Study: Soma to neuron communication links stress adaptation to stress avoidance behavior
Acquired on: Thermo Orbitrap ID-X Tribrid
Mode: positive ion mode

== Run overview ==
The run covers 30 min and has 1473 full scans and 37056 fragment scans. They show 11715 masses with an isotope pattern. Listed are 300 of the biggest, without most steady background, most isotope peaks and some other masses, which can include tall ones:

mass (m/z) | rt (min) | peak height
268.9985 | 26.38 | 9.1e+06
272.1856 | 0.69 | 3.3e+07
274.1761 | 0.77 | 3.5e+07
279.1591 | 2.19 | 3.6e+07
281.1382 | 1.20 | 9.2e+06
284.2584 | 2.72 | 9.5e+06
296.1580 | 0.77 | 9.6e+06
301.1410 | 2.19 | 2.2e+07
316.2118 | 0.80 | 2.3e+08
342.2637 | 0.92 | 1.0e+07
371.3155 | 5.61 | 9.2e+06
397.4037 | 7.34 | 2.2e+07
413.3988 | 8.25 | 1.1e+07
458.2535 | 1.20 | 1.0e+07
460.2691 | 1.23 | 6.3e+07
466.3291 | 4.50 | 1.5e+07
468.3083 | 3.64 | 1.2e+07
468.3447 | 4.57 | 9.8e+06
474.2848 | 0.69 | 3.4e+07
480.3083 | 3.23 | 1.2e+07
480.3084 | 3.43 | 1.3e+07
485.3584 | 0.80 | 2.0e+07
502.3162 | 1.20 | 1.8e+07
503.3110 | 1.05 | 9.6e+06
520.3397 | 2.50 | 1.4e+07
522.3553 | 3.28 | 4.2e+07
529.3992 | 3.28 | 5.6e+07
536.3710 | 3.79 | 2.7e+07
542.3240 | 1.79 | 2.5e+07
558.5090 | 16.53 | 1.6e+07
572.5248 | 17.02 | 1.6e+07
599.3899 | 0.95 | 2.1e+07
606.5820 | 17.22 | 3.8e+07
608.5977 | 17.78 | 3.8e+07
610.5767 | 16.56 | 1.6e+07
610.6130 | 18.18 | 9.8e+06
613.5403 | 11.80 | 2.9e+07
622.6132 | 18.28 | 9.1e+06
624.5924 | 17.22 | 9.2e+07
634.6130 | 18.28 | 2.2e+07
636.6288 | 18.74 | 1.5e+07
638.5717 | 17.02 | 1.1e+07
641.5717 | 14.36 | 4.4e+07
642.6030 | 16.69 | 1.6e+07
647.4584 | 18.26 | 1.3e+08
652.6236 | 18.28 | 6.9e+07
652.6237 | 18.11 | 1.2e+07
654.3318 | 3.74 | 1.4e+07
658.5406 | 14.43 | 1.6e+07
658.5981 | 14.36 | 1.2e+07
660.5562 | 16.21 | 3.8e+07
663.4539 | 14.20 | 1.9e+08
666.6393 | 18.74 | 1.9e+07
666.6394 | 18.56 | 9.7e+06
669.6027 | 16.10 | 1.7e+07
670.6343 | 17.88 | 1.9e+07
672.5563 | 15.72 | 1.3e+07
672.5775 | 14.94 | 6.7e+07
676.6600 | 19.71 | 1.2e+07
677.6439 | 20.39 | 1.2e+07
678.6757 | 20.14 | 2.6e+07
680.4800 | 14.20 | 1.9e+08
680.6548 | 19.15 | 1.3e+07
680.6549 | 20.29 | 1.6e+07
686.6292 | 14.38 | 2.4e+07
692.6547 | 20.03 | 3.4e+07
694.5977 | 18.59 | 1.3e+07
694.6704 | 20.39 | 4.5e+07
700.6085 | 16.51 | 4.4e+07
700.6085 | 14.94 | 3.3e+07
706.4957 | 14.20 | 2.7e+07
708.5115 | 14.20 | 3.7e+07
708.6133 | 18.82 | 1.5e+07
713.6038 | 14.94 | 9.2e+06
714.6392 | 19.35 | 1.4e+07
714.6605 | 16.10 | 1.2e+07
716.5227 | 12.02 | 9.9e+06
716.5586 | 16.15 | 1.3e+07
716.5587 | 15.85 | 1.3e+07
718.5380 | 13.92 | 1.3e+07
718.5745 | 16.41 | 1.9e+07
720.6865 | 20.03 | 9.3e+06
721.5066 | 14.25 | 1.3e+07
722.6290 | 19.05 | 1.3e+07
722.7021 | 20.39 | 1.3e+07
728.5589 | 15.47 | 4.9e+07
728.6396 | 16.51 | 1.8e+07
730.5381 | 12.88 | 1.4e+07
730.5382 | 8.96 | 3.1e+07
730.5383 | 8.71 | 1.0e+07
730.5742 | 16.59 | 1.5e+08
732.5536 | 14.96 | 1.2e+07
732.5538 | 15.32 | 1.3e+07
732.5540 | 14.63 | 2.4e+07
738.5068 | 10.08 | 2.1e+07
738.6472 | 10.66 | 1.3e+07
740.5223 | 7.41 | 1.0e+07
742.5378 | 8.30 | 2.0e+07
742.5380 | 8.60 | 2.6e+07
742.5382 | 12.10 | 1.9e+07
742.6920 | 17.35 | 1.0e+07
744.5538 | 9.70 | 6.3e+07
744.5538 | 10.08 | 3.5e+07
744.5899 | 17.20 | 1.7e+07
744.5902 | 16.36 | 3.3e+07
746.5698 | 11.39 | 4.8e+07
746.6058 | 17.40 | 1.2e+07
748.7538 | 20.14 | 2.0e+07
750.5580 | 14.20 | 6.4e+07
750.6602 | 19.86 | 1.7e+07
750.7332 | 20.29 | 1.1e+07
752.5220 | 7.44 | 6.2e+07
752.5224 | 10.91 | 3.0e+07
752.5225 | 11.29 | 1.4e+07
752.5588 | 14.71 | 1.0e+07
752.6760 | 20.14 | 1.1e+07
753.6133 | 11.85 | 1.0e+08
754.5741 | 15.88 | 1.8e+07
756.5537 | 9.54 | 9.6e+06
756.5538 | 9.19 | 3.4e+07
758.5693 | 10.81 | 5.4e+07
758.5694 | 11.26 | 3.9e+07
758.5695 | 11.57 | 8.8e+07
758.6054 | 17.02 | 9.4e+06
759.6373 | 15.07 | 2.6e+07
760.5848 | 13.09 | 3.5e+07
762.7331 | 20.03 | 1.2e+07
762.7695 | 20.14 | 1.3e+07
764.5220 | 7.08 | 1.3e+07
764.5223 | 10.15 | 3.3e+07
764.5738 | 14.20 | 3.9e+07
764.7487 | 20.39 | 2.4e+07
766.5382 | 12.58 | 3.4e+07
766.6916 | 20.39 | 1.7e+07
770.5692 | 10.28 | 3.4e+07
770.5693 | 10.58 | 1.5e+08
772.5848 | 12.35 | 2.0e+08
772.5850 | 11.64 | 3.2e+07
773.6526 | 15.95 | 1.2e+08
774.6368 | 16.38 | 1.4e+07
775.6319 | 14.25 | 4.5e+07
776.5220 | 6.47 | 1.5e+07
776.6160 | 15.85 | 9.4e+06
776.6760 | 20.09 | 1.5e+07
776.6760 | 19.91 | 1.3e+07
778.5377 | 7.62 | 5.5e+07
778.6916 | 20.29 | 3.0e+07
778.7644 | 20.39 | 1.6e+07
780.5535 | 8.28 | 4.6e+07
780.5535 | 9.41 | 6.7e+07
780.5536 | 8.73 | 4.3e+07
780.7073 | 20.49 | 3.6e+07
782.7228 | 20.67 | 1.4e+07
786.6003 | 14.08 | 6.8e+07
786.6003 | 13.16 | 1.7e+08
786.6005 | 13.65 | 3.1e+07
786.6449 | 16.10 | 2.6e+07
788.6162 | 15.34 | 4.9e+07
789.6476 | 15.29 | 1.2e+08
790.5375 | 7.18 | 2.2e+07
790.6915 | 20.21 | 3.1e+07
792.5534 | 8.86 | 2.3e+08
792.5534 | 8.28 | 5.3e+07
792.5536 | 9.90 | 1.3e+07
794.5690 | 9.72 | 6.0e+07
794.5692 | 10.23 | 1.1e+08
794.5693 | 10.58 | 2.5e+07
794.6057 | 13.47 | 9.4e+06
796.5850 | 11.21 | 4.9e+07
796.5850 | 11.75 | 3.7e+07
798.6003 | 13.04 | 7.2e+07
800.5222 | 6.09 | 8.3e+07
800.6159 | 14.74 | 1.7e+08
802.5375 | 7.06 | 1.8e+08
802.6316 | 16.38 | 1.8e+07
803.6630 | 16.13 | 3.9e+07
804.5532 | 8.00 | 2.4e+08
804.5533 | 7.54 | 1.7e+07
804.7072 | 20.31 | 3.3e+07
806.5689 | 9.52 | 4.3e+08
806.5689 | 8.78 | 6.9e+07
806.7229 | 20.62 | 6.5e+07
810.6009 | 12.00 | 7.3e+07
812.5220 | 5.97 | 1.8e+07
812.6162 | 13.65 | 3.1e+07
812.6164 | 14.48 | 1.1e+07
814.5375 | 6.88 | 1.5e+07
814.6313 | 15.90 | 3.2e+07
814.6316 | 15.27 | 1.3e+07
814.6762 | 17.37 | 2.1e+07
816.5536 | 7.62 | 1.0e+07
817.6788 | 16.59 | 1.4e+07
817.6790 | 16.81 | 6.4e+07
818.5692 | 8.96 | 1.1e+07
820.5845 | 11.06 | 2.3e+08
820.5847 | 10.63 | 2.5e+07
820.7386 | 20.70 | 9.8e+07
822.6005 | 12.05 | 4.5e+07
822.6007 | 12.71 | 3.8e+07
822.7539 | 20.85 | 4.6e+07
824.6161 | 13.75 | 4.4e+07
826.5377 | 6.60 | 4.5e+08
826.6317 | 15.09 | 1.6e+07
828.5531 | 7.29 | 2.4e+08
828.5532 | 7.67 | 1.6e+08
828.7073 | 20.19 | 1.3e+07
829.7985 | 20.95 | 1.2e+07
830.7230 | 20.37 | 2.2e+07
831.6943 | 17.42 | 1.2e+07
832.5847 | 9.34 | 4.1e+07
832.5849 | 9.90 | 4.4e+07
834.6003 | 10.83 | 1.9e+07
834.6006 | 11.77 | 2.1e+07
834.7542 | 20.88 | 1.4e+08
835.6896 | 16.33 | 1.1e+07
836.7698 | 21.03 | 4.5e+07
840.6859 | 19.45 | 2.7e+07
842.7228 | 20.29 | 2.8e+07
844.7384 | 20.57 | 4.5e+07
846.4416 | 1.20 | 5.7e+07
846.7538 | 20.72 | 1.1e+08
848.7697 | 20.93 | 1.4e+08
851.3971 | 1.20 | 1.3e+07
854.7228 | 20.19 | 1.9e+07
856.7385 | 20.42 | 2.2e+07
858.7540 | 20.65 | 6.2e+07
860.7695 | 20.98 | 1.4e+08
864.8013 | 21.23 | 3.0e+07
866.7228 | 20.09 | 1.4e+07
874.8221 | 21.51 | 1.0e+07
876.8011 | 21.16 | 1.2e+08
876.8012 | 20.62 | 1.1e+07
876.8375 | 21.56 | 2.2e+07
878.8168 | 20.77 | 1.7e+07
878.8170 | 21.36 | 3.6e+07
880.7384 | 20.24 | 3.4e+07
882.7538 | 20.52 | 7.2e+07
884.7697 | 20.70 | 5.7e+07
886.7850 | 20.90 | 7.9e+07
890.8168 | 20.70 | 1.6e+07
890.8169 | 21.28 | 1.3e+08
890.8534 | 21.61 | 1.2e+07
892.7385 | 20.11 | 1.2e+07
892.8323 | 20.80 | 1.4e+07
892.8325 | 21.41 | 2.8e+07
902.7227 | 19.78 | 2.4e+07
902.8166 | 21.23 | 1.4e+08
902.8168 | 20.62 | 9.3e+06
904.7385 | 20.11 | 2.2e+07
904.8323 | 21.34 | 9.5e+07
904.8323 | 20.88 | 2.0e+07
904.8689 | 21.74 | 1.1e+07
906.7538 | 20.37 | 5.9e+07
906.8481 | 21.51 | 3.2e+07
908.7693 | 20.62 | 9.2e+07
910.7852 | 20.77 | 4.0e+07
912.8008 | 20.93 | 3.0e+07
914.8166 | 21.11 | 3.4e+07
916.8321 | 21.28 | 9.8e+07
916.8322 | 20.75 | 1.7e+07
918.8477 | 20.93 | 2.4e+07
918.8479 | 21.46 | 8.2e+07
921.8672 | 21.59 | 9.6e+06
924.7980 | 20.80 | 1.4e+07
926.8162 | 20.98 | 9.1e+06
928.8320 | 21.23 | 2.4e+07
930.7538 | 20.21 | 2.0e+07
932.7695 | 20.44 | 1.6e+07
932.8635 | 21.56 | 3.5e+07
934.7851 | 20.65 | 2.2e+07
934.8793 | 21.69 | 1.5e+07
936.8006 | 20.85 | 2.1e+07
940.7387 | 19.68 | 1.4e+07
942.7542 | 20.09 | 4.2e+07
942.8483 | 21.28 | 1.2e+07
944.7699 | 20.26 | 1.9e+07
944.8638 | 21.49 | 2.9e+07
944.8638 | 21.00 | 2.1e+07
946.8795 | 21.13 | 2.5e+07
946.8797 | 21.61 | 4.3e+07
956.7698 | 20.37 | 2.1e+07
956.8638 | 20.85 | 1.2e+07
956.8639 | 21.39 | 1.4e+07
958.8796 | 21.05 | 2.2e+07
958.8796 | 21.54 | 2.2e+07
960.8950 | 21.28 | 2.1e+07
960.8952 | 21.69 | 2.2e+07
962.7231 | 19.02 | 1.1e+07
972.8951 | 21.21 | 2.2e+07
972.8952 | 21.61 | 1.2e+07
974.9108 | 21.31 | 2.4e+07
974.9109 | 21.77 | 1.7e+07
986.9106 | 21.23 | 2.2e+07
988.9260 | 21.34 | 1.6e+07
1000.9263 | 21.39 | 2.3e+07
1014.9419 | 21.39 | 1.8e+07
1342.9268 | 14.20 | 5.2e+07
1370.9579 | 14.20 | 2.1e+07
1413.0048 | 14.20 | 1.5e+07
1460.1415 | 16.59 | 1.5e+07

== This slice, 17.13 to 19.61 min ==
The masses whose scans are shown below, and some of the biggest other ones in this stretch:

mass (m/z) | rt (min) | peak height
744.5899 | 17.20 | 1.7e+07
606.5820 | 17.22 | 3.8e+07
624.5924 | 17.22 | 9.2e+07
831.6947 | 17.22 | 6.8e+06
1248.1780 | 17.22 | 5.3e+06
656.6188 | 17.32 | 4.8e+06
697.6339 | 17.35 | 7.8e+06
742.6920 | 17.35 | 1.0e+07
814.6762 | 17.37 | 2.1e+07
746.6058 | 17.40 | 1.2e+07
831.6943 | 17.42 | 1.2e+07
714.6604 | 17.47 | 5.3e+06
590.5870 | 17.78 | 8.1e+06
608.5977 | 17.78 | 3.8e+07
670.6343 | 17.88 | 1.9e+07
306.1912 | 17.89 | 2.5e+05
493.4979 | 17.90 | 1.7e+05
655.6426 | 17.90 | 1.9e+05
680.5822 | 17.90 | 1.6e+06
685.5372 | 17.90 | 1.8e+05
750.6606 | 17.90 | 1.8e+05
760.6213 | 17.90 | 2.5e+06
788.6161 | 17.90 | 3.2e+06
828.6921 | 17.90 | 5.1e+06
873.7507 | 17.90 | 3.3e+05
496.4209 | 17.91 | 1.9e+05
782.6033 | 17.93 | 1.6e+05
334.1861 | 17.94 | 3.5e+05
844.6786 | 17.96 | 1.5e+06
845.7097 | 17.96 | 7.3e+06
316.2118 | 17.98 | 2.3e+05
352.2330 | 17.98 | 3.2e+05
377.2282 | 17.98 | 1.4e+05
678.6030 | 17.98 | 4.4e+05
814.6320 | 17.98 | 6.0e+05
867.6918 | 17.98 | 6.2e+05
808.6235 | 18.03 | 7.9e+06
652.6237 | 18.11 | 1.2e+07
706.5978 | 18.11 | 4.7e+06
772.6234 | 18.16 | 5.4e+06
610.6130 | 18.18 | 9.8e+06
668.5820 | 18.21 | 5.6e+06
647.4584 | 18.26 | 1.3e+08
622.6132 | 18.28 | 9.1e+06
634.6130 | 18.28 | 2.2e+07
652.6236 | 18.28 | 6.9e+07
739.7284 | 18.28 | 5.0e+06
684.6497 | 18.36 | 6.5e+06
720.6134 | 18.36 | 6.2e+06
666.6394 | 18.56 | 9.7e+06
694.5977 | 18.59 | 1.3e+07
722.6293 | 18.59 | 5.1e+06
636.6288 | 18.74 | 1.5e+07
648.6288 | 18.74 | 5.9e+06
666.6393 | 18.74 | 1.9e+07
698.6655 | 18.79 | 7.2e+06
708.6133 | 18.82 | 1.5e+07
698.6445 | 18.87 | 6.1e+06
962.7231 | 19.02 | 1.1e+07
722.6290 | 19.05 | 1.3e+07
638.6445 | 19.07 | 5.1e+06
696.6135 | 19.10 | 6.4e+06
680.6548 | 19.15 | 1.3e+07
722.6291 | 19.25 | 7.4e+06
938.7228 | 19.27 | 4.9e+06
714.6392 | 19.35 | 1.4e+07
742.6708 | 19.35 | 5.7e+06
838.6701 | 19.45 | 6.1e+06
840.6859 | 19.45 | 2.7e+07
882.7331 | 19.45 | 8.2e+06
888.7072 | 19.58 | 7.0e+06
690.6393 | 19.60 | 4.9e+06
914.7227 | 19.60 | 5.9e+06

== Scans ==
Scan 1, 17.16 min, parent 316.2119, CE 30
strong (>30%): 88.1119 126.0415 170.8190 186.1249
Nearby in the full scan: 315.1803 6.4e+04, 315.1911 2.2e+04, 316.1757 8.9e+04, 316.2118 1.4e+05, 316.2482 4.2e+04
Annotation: Ion formula probably C16H30NO5+. A better scan would help confirm this. (p = 0.83) The spectrum may be mixed.
Peak formulas, by exact mass:
- m/z 88.1119 C5H14N+

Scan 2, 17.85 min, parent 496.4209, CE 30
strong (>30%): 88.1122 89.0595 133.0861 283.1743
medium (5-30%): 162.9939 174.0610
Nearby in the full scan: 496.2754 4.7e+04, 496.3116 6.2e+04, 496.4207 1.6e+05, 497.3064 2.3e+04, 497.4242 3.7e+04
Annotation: Ion formula C26H58NO7+; adduct and structure open. (p = 0.92).
Peak formulas, by exact mass:
- m/z 283.1743 C12H27O7+

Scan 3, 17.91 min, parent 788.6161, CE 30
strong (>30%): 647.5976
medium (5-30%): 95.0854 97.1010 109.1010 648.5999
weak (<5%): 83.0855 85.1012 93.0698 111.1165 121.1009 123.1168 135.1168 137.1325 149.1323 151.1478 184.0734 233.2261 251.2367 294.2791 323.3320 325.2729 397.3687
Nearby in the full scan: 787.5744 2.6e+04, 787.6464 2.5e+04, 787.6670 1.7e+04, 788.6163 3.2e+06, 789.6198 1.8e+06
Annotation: Level 3: PE 39:1 | C44H86NO8P | [M+H]+. Only the total of carbons and double bonds is known.
Peak formulas, by exact mass:
- m/z 647.5976 C42H79O4+
- m/z 109.1010 C8H13+
- m/z 97.1010 C7H13+
- m/z 95.0854 C7H11+
- m/z 83.0855 C6H11+

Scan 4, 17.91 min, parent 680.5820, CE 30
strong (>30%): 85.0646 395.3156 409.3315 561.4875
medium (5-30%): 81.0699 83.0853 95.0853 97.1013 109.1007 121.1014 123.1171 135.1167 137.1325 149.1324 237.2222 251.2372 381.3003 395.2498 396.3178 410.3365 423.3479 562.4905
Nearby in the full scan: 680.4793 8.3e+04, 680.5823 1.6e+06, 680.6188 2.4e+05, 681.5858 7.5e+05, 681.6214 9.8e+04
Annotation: C41H78NO6+; most likely C41H74O6 as [M+NH4]+. No structure assigned. (p = 0.97). Likely class: Glycerolipids.
Peak formulas, by exact mass:
- m/z 561.4875 C36H65O4+
- m/z 409.3315 C25H45O4+
- m/z 395.3156 C24H43O4+
- m/z 381.3003 C23H41O4+
- m/z 251.2372 C17H31O+
- m/z 149.1324 C11H17+
- m/z 137.1325 C10H17+
- m/z 135.1167 C10H15+
- m/z 123.1171 C9H15+
- m/z 121.1014 C9H13+
- m/z 109.1007 C8H13+
- m/z 97.1013 C7H13+
- m/z 95.0853 C7H11+
- m/z 85.0646 C5H9O+
- m/z 83.0853 C6H11+
- m/z 81.0699 C6H9+

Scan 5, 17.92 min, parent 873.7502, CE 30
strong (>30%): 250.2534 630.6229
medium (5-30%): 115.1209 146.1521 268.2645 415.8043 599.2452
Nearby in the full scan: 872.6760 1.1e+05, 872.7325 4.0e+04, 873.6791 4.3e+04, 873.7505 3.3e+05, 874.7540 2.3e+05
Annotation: A weak lead: HexCer 44:1;O3, C50H97NO9, [M+NH4]+.

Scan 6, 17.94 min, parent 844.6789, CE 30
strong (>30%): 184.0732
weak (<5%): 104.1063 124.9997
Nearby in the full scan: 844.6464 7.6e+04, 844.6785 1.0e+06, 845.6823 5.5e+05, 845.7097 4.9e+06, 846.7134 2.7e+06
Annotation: C48H95NO8P+; most likely C48H94NO8P as [M+H]+. No structure assigned. (p = 0.91). Likely class: Glycerophospholipids.
Peak formulas, by exact mass:
- m/z 184.0732 C5H15NO4P+

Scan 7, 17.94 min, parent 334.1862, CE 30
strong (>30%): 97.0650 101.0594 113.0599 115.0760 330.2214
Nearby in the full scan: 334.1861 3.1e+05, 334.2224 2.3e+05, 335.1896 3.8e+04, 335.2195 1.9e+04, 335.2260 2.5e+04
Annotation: Ion formula C15H28NO7+; adduct and structure open. (p = 0.93).
Peak formulas, by exact mass:
- m/z 115.0760 C6H11O2+
- m/z 113.0599 C6H9O2+
- m/z 101.0594 C5H9O2+
- m/z 97.0650 C6H9O+

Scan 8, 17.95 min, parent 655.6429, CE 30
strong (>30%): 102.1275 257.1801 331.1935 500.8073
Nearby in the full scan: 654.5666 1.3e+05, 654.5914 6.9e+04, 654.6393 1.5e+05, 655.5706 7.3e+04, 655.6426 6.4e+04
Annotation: Ion formula probably C41H84NO4+. What was isolated is the M+1 isotope of that ion. The spectrum may be mixed.

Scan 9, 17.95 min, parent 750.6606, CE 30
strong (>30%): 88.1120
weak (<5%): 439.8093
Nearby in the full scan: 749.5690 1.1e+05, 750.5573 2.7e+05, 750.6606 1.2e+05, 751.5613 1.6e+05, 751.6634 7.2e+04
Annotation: Ion formula probably C46H88NO6+. A better scan would help confirm this. (p = 0.69) The spectrum may be mixed.

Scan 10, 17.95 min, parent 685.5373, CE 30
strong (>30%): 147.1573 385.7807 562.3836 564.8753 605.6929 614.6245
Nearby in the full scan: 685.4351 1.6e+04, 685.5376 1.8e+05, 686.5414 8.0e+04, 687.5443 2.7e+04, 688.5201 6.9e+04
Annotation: Appears at about the same time as scan 4, and the two masses fit one molecule, C41H74O6, as [M+NH4]+ there and [M+Na]+ here. From this scan alone: Likely inorganic or metal-containing ion. (p = 0.65)

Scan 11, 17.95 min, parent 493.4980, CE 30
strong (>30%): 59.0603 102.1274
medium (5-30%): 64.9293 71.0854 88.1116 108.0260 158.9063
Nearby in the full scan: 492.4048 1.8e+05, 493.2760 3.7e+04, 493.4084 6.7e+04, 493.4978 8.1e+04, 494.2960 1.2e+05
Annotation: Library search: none. Formula: undetermined. Fragments with one fitting formula: 102.1274 C6H16N+, 88.1116 C5H14N+, 71.0854 C5H11+, 59.0603 C2H7N2+. The spectrum may be mixed.

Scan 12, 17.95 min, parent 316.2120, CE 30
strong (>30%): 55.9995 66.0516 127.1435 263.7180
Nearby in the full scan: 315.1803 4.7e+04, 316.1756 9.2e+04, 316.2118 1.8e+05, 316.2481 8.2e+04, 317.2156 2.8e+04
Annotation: Ion formula C16H30NO5+; adduct and structure open. A better scan would help confirm this. Much of the strong signal is not assigned to this ion. The spectrum may be mixed.

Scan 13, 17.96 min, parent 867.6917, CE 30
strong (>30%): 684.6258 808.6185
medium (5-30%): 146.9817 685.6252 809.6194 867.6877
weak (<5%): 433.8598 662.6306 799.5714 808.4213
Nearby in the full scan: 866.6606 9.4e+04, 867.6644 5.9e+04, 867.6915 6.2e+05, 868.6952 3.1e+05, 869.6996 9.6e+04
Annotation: Probably SM 43:1;O3, C48H97N2O7P, as [M+Na]+. (p = 0.79).
Peak formulas, by exact mass:
- m/z 867.6877 C48H97N2NaO7P+ precursor
- m/z 808.6185 C45H88NNaO7P+ loss of C3H9N
- m/z 146.9817 C2H5NaO4P+

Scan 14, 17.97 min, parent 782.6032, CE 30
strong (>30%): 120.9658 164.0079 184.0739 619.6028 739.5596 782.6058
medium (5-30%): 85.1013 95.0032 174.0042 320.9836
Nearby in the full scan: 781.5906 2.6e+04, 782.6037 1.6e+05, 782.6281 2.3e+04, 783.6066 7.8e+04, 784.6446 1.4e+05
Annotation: C43H86NNaO7P+; most likely C43H86NO7P as [M+Na]+. No structure assigned. (p = 0.94).
Peak formulas, by exact mass:
- m/z 782.6058 C43H86NNaO7P+ precursor
- m/z 739.5596 C41H81NaO7P+ loss of C2H5N
- m/z 619.6028 C41H79O3+
- m/z 164.0079 C2H8NNaO4P+
- m/z 85.1013 C6H13+

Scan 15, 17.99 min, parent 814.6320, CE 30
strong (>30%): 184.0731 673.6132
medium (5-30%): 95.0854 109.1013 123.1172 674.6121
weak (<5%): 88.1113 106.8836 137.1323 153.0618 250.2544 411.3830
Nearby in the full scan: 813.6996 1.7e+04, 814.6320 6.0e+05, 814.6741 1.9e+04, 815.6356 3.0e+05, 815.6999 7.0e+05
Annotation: Ion formula C46H89NO8P+; adduct and structure open. (p = 0.97). Likely class: Glycerophospholipids.
Peak formulas, by exact mass:
- m/z 673.6132 C44H81O4+
- m/z 184.0731 C5H15NO4P+
- m/z 123.1172 C9H15+
- m/z 109.1013 C8H13+
- m/z 95.0854 C7H11+

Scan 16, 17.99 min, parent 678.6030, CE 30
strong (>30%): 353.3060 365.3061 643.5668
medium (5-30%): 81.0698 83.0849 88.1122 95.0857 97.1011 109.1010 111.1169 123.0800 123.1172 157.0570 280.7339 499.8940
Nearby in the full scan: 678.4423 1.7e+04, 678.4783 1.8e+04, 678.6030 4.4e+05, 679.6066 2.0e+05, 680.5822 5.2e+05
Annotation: Ion formula C42H80NO5+; adduct and structure open. (p = 1.00). Likely class: Glycerolipids.
Peak formulas, by exact mass:
- m/z 643.5668 C42H75O4+ loss of H2O + NH3
- m/z 365.3061 C26H39N+•
- m/z 123.1172 C9H15+
- m/z 123.0800 C8H11O+
- m/z 111.1169 C8H15+
- m/z 109.1010 C8H13+
- m/z 97.1011 C7H13+
- m/z 95.0857 C7H11+
- m/z 83.0849 C6H11+
- m/z 81.0698 C6H9+

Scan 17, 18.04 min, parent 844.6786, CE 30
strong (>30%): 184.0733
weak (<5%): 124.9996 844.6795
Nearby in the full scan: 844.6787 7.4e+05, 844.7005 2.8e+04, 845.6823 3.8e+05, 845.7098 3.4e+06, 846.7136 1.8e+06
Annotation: C48H95NO8P+; most likely C48H94NO8P as [M+H]+. No structure assigned. (p = 1.00).
Peak formulas, by exact mass:
- m/z 844.6795 C48H95NO8P+ precursor
- m/z 184.0733 C5H15NO4P+

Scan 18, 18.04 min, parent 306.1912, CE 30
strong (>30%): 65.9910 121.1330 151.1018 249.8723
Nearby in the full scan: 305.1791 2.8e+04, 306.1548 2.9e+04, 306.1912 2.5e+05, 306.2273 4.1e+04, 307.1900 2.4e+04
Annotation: Ion formula probably C14H28NO6+. This ion alone may not settle the call. Much of the strong signal is not assigned to this ion.

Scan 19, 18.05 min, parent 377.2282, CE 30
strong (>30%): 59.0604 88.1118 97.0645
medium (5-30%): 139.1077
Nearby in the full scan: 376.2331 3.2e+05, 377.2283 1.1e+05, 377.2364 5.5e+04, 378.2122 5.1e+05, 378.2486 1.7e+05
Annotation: Ion formula probably C17H33N2O7+. This ion alone may not settle the call. (p = 0.89) The spectrum may be mixed.
Peak formulas, by exact mass:
- m/z 97.0645 C6H9O+
- m/z 88.1118 C5H14N+
- m/z 59.0604 C2H7N2+

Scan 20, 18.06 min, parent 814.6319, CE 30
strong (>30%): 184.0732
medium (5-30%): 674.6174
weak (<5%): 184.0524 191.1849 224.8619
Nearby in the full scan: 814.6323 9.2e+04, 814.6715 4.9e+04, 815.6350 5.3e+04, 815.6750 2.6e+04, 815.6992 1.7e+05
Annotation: phosphatidylcholine; PC 38:2; C46H88NO8P; [M+H]+. Only the total of carbons and double bonds is known.
Peak formulas, by exact mass:
- m/z 184.0732 C5H15NO4P+

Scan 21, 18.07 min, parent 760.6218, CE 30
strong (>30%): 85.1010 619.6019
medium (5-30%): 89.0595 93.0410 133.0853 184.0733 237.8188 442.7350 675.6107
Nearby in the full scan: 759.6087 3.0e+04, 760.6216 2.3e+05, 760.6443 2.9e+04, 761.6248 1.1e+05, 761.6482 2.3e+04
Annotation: Comes out with scan 14, and the two masses fit one molecule, C43H86NO7P, as [M+Na]+ there and [M+H]+ here. So this ion is probably C43H87NO7P+.
Peak formulas, by exact mass:
- m/z 619.6019 C41H79O3+
- m/z 184.0733 C5H15NO4P+
- m/z 85.1010 C6H13+

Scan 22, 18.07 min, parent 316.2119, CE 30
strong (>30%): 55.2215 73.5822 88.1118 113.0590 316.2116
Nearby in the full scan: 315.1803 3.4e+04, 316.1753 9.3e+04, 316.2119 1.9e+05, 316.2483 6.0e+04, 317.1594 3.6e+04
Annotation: Ion formula probably C16H30NO5+. A better scan would help confirm this. (p = 0.88).
Peak formulas, by exact mass:
- m/z 316.2116 C16H30NO5+ precursor
- m/z 113.0590 C6H9O2+
- m/z 88.1118 C5H14N+
Chance of each structure for C16H26O5 [M+NH4]+:
- Artemether, COC1OC2OC3(C)CCC4C(C)CCC(C1C)C24OO3 (0.21)
- not listed (0.79)

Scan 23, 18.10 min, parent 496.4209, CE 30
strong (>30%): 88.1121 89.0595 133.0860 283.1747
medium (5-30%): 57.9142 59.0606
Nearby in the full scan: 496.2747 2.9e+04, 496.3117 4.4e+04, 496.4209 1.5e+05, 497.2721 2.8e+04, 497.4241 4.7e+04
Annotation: Ion formula C26H58NO7+; adduct and structure open. (p = 0.92).
Peak formulas, by exact mass:
- m/z 283.1747 C12H27O7+

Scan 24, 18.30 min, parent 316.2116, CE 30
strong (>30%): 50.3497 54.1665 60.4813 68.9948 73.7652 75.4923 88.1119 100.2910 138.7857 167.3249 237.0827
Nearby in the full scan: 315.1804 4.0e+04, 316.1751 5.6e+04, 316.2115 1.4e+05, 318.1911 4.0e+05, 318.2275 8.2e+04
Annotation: Ion formula C16H30NO5+; adduct and structure open. A better scan would help confirm this. Much of the strong signal is not assigned to this ion.

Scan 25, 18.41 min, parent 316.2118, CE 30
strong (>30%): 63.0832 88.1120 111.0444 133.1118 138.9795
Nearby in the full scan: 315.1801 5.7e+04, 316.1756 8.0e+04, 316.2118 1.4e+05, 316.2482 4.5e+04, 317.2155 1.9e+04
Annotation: Ion formula probably C16H30NO5+. (p = 0.68).
Peak formulas, by exact mass:
- m/z 111.0444 C6H7O2+
- m/z 88.1120 C5H14N+

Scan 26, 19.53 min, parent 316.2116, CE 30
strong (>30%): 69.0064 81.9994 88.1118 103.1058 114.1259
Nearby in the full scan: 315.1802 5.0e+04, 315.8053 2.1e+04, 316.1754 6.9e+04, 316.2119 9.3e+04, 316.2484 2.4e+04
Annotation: Ion formula probably C16H30NO5+. A better scan would help confirm this. Much of the strong signal is not assigned to this ion. The spectrum may be mixed.

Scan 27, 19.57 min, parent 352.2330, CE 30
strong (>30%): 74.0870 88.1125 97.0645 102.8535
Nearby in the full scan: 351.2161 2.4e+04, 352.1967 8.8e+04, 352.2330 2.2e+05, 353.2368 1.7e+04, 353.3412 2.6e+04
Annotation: Ion formula probably C16H34NO7+. This ion alone may not settle the call. (p = 0.77).
Peak formulas, by exact mass:
- m/z 97.0645 C6H9O+
- m/z 88.1125 C5H14N+

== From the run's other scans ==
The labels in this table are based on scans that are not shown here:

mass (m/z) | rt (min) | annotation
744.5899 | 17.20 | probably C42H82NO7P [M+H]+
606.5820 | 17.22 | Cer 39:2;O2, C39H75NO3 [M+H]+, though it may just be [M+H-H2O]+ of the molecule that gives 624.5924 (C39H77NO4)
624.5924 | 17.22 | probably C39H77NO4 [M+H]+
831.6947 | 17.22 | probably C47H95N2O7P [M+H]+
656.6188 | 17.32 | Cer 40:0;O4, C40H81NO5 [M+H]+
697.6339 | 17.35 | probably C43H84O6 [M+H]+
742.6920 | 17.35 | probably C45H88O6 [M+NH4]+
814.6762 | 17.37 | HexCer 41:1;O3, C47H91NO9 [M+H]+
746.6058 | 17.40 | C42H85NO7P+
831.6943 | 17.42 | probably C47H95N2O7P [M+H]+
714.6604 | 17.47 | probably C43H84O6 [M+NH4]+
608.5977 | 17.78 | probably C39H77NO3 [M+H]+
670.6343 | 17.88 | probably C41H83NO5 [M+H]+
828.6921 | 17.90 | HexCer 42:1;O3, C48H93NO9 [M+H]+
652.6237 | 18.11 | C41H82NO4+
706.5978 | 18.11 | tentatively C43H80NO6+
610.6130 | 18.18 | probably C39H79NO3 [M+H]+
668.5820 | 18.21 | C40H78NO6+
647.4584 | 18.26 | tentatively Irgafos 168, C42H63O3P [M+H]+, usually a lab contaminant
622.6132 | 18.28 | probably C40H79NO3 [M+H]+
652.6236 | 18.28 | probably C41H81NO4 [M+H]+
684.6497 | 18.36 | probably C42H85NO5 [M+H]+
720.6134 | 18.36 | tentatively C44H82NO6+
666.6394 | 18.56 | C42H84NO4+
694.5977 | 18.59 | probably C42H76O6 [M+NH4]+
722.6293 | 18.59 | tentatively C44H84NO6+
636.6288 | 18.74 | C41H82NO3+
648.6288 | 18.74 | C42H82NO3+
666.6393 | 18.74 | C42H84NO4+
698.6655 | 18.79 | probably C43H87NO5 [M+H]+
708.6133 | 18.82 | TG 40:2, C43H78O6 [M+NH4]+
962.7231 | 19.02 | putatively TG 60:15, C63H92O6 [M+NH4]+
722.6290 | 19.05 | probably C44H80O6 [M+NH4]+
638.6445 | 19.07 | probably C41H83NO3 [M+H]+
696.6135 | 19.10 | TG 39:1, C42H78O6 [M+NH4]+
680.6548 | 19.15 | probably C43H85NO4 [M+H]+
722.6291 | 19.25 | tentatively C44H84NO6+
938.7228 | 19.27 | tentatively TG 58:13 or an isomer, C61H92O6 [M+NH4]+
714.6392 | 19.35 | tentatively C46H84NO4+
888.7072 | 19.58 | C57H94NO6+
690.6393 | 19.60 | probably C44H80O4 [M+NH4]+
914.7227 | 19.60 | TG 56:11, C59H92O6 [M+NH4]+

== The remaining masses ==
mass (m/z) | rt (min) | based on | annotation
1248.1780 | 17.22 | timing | probably [2M+H]+ of the molecule that gives 624.5924 (C39H77NO4)
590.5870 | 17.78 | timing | probably [M+H-H2O]+ of the molecule that gives 608.5977 (C39H77NO3)
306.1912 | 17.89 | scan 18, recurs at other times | tentatively C14H28NO6+ (the spectrum may be mixed) (perhaps background, or a peak's tail)
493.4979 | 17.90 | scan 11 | unlabelled
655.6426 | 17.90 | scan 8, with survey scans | probably an isotope peak of 654.6396
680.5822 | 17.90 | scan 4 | probably C41H74O6 [M+NH4]+
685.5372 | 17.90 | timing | probably [M+Na]+ of the molecule that gives 680.5822 (C41H74O6)
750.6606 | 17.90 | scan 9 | tentatively C46H88NO6+ (the spectrum may be mixed)
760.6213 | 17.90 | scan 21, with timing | probably [M+H]+ of the molecule that gives 782.6033 (C43H86NO7P)
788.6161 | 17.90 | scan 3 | PE 39:1, C44H86NO8P [M+H]+
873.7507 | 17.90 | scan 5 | tentatively HexCer 44:1;O3, C50H97NO9 [M+NH4]+
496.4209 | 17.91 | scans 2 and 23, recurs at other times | C26H58NO7+ (perhaps background, or a peak's tail)
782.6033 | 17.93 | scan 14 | probably C43H86NO7P [M+Na]+
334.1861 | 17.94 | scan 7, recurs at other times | C15H28NO7+ (perhaps background, or a peak's tail)
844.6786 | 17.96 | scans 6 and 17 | probably C48H94NO8P [M+H]+
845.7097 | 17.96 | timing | probably [M+H]+ of the molecule that gives 867.6918 (likely SM 43:1;O3)
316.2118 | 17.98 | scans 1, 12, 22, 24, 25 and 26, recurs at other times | tentatively C16H30NO5+ (the spectrum may be mixed) (perhaps background, or a peak's tail)
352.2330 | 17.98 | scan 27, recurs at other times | tentatively C16H34NO7+ (perhaps background, or a peak's tail)
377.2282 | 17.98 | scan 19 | tentatively C17H33N2O7+ (the spectrum may be mixed)
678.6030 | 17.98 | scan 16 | C42H80NO5+
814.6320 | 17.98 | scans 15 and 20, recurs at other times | PC 38:2, C46H88NO8P [M+H]+ (perhaps background, or a peak's tail)
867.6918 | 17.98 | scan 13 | likely SM 43:1;O3, C48H97N2O7P [M+Na]+
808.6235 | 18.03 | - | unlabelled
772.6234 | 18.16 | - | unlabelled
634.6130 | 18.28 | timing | probably [M+H-H2O]+ of the molecule that gives 652.6236 (C41H81NO4)
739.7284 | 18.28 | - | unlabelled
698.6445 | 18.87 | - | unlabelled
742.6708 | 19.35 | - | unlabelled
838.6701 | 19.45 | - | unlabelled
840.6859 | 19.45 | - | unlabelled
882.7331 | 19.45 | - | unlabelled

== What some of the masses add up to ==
- At 17.22 min, 2 masses probably come from one molecule, C39H77NO4: 624.5924 [M+H]+ and 1248.1780 [2M+H]+.
- At 17.78 min, 2 masses probably come from one molecule, C39H77NO3: 608.5977 [M+H]+ and 590.5870 [M+H-H2O]+.
- At 17.90 min, 2 masses probably come from one molecule, C41H74O6: 680.5822 [M+NH4]+ and 685.5372 [M+Na]+.
- At 17.93 min, 2 masses probably come from one molecule, C43H86NO7P: 782.6033 [M+Na]+ and 760.6213 [M+H]+.
- At 17.98 min, 2 masses probably come from one molecule, likely SM 43:1;O3 (C48H97N2O7P): 867.6918 [M+Na]+ and 845.7097 [M+H]+.
- At 18.28 min, 2 masses probably come from one molecule, C41H81NO4: 652.6236 [M+H]+ and 634.6130 [M+H-H2O]+.